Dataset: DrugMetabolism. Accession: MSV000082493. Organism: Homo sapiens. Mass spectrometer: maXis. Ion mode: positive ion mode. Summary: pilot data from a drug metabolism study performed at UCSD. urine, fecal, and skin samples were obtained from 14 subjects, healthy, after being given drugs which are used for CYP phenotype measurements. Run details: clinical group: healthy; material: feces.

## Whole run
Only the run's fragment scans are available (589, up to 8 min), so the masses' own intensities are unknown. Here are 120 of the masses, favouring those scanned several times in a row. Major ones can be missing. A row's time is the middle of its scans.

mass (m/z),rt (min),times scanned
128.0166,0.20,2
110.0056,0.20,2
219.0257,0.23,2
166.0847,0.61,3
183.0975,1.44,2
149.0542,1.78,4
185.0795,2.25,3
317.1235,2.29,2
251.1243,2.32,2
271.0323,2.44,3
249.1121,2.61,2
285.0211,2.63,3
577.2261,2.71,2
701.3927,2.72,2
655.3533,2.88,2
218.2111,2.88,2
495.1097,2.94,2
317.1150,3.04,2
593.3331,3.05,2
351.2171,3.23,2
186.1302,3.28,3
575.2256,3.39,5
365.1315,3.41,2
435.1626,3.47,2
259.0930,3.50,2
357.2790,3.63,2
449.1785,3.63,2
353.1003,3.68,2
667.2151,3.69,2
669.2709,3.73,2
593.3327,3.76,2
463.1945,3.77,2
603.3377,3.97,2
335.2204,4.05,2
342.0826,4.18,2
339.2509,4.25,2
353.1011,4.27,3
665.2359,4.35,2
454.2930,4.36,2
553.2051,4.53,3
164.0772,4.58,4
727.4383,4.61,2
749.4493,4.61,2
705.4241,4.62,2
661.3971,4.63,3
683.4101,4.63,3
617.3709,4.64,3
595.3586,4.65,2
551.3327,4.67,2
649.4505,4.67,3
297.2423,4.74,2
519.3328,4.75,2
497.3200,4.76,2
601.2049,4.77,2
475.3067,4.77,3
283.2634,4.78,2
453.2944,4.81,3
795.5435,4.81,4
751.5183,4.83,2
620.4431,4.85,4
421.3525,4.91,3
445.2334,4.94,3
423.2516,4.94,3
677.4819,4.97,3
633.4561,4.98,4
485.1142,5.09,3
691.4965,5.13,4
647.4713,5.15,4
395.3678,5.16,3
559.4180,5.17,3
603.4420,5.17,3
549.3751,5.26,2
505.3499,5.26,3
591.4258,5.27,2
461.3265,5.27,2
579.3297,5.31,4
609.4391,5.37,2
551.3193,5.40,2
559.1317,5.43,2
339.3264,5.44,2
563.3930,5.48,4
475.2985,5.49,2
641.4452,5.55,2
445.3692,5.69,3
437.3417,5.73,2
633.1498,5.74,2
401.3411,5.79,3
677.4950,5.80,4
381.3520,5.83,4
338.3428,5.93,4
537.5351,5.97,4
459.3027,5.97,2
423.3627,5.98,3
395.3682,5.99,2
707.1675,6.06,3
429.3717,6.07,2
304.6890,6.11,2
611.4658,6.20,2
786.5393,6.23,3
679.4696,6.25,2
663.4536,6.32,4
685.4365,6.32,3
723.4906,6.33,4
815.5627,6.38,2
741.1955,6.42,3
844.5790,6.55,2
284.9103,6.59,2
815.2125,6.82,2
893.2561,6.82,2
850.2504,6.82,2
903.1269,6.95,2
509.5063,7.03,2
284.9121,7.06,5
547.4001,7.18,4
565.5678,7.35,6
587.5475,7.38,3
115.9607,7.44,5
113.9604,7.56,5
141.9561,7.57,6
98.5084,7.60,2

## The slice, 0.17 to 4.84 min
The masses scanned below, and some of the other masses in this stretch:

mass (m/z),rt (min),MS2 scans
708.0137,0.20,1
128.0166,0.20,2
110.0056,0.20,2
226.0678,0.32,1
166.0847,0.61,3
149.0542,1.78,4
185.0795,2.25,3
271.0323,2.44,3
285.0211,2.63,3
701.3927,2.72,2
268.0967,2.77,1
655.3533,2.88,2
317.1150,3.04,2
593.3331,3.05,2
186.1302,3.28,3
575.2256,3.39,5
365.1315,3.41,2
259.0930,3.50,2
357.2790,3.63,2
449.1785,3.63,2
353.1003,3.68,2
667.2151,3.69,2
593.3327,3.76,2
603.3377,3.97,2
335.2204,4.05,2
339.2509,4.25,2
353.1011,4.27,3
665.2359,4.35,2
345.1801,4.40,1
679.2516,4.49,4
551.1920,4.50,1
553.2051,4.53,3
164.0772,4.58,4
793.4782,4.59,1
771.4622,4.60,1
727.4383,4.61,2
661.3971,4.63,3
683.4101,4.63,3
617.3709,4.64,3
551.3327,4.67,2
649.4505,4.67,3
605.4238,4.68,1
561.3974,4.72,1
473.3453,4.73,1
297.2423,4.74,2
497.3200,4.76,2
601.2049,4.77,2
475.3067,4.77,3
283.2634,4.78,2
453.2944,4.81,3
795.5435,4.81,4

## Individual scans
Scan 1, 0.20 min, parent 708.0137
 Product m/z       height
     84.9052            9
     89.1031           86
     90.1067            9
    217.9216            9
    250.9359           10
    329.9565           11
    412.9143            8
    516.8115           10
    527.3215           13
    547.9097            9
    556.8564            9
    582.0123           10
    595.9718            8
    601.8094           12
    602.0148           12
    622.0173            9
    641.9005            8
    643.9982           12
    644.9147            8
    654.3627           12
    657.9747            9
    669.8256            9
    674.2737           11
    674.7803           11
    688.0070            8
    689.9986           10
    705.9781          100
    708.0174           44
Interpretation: Losses from the precursor: H2O to 689.9986, CH2O2 + H2O to 643.9982. Formula: undetermined. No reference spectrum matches.

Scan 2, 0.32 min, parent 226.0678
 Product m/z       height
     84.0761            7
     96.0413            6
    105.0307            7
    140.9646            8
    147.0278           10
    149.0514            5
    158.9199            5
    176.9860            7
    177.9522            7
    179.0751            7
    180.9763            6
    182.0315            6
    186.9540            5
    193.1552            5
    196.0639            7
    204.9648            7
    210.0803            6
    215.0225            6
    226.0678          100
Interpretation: Ion formula C8H13NNaO5+; adduct and structure open. This ion alone may not settle the call.

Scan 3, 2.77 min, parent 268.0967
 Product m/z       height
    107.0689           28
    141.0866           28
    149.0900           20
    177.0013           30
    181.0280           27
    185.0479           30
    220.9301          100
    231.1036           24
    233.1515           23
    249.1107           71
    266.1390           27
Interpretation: Low-mass fragments fit 149.0900 C5H13N2O3+, 107.0689 C4H11O3+. Formula: undetermined. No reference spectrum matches.

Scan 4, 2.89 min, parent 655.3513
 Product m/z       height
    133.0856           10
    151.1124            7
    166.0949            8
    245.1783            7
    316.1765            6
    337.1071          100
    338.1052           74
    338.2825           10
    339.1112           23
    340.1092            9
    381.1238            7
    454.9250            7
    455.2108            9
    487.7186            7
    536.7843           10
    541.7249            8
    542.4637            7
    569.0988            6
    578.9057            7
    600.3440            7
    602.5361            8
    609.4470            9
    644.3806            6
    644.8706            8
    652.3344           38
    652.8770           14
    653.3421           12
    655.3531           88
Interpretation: Low-mass fragments fit 151.1124 C10H15O+. Formula: undetermined. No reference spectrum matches.

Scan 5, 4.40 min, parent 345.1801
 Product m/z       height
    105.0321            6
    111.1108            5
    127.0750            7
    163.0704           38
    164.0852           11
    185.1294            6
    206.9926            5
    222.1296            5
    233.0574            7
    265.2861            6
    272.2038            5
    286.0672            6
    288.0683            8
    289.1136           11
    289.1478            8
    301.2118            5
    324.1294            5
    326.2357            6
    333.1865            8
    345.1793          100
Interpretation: Ion formula probably C19H25N2O4+. This scan alone may not settle the call.

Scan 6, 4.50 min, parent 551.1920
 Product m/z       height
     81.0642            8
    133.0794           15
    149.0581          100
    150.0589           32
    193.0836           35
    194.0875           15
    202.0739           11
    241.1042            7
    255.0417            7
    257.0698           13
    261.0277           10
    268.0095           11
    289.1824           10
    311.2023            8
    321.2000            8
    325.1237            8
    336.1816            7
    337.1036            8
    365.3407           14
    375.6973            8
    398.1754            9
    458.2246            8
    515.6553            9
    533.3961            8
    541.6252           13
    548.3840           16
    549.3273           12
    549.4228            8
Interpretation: Ion formula C30H31O10+; adduct and structure open. This scan alone may not settle the call.

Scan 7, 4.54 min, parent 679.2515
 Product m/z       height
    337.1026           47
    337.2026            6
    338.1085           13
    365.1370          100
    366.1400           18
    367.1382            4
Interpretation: Formula candidates: C40H39O10+, score 0.14. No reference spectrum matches.

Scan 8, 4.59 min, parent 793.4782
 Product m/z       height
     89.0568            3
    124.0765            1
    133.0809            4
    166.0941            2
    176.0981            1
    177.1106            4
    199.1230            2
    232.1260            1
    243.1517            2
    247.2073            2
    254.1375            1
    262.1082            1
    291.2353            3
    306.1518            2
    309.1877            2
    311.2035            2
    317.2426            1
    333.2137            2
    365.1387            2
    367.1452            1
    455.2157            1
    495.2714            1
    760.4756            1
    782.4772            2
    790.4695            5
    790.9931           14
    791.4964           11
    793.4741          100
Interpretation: Ion formula probably C36H73O18+.

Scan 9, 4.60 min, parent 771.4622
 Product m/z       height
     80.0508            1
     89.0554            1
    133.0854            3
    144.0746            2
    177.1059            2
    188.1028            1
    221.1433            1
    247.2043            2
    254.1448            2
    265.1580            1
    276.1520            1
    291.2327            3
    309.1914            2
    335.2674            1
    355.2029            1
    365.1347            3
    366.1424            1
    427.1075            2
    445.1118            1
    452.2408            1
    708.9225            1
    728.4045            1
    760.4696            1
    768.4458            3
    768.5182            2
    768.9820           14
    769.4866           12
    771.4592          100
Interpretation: Low-mass fragments fit 144.0746 C5H10N3O2+, 80.0508 C5H6N+. Formula: undetermined. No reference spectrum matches.

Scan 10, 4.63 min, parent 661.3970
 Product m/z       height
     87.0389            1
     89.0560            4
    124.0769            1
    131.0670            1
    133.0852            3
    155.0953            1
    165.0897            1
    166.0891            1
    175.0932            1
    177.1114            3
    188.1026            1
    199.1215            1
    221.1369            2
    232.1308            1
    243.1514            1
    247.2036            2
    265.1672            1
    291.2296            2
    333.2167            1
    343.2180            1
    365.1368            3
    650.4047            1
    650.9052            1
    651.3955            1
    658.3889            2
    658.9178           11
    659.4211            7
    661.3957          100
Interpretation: Ion formula probably C30H61O15+.

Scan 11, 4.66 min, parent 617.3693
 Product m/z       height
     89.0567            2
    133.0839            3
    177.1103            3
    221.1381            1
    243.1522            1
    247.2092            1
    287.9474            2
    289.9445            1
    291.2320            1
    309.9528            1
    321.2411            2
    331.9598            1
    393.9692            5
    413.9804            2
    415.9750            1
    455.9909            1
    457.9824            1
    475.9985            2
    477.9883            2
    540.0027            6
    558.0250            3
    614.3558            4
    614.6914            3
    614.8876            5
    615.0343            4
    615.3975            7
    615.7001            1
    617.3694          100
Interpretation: Ion formula probably C28H57O14+. This scan alone may not settle the call.

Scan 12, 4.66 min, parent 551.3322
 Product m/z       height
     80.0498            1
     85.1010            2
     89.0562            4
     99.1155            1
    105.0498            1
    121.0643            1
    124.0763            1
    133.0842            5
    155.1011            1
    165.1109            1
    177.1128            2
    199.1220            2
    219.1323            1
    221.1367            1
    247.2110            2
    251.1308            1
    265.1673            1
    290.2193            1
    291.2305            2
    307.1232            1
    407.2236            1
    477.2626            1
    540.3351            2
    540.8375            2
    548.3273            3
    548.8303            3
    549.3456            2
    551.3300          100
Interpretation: Low-mass fragments fit 99.1155 C7H15+, 85.1010 C6H13+, 80.0498 C5H6N+. Formula: undetermined. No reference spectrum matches.

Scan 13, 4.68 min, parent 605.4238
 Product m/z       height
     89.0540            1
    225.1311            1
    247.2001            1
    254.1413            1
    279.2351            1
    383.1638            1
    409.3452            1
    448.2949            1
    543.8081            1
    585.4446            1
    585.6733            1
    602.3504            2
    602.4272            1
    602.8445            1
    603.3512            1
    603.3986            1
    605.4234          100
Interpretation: Ion formula probably C30H62NaO10+. This ion alone may not settle the call.

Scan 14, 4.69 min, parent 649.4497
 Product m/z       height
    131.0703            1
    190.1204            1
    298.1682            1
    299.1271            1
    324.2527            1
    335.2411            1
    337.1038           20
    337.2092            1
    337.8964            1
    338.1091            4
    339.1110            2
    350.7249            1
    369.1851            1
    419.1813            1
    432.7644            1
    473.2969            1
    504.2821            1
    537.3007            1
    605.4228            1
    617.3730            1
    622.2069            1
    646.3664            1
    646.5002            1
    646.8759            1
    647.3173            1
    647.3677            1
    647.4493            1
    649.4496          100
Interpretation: Ion formula probably C32H66NaO11+. This ion alone may not settle the call.

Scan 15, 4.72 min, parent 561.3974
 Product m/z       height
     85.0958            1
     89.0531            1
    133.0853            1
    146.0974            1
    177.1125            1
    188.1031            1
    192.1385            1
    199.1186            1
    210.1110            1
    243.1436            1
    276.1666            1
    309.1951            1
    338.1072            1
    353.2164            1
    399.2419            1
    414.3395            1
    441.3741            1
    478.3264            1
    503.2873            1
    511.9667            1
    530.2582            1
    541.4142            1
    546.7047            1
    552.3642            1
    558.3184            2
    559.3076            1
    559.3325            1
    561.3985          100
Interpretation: Ion formula probably C28H58NaO9+. This scan alone may not settle the call.

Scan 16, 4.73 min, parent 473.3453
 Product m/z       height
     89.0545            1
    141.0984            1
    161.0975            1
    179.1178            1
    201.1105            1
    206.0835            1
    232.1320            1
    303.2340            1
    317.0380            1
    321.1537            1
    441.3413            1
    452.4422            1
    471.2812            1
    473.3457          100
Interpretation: Ion formula probably C26H49O7+. This scan alone may not settle the call.

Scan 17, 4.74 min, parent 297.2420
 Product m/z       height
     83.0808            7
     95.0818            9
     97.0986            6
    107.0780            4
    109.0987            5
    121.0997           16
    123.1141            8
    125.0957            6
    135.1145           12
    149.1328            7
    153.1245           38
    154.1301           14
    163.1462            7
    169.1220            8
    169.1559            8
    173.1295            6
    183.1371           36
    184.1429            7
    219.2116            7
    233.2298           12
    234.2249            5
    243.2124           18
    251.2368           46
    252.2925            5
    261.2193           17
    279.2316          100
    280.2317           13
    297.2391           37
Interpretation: Ion C18H33O3+, likely [M+H]+ of C18H32O3; structure open.
Peaks:
  297.2391: C18H33O3+ precursor
  279.2316: C18H31O2+ (loss of H2O)
  261.2193: C18H29O+ (loss of 2 H2O)
  251.2368: C17H31O+ (loss of CH2O2)
  219.2116: C16H27+ (loss of C2H6O3)
  183.1371: C11H19O2+
  169.1220: C10H17O2+
  163.1462: C12H19+
  149.1328: C11H17+
  135.1145: C10H15+
  125.0957: C8H13O+
  121.0997: C9H13+

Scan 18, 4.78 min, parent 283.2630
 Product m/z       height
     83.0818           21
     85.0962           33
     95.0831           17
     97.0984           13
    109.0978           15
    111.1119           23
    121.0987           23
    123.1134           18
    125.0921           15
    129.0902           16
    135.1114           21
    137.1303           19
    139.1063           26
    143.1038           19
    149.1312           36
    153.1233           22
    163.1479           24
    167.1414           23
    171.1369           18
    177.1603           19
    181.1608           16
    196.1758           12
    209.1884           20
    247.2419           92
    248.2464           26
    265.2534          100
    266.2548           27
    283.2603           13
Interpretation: Ion formula C18H35O2+; adduct and structure open. This scan alone may not settle the call. Much of the strong signal is not assigned to this ion.

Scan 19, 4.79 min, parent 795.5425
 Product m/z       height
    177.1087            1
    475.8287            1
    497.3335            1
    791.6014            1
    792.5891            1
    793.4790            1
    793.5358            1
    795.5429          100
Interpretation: Ion formula probably C39H80NaO14+. This ion alone may not settle the call.

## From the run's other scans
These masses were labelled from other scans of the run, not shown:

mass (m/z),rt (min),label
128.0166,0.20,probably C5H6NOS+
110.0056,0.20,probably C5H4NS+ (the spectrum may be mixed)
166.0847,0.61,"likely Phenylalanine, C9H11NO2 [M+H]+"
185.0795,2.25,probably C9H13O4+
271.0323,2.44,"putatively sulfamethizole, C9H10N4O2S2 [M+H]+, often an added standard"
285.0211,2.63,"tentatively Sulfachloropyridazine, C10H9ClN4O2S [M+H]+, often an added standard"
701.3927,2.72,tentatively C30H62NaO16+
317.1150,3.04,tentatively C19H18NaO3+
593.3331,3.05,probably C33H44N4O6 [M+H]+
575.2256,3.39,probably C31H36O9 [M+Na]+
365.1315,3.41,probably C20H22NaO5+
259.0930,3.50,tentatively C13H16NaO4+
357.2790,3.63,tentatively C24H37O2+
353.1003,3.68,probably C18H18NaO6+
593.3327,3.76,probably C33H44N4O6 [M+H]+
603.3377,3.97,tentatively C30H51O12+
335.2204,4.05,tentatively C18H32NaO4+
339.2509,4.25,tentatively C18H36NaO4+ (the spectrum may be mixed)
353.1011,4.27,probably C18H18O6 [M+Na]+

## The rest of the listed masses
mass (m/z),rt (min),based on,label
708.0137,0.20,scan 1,no label
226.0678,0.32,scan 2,probably C8H13NNaO5+
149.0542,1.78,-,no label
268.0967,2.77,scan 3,no label
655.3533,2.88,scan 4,no label
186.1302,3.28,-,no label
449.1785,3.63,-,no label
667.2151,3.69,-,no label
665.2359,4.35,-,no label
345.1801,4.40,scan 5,tentatively C19H25N2O4+
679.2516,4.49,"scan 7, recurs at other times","no label (perhaps background, or a peak's tail)"
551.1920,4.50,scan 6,probably C30H31O10+
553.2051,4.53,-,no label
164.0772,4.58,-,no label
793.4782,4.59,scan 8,"tentatively C36H73O18+, in a PEG-type series, so probably a contaminant"
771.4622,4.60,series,"probably an ethoxylated polymer, in a series with steps of C2H4O"
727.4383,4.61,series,"probably an ethoxylated polymer, in a series with steps of C2H4O"
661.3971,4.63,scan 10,"tentatively C30H61O15+, in a PEG-type series, so probably a contaminant"
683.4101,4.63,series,"probably an ethoxylated polymer, in a series with steps of C2H4O"
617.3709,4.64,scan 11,"tentatively C28H57O14+, in a PEG-type series, so probably a contaminant"
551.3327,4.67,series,"probably an ethoxylated polymer, in a series with steps of C2H4O"
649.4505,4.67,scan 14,tentatively C32H66NaO11+
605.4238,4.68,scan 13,tentatively C30H62NaO10+
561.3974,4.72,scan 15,tentatively C28H58NaO9+
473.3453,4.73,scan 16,tentatively C26H49O7+
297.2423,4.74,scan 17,probably C18H32O3 [M+H]+
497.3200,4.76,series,"probably an ethoxylated polymer, in a series with steps of C2H4O"
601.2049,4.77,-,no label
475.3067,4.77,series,"probably an ethoxylated polymer, in a series with steps of C2H4O"
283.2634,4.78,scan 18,probably C18H35O2+ (the spectrum may be mixed)
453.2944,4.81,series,"probably an ethoxylated polymer, in a series with steps of C2H4O"
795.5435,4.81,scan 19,tentatively C39H80NaO14+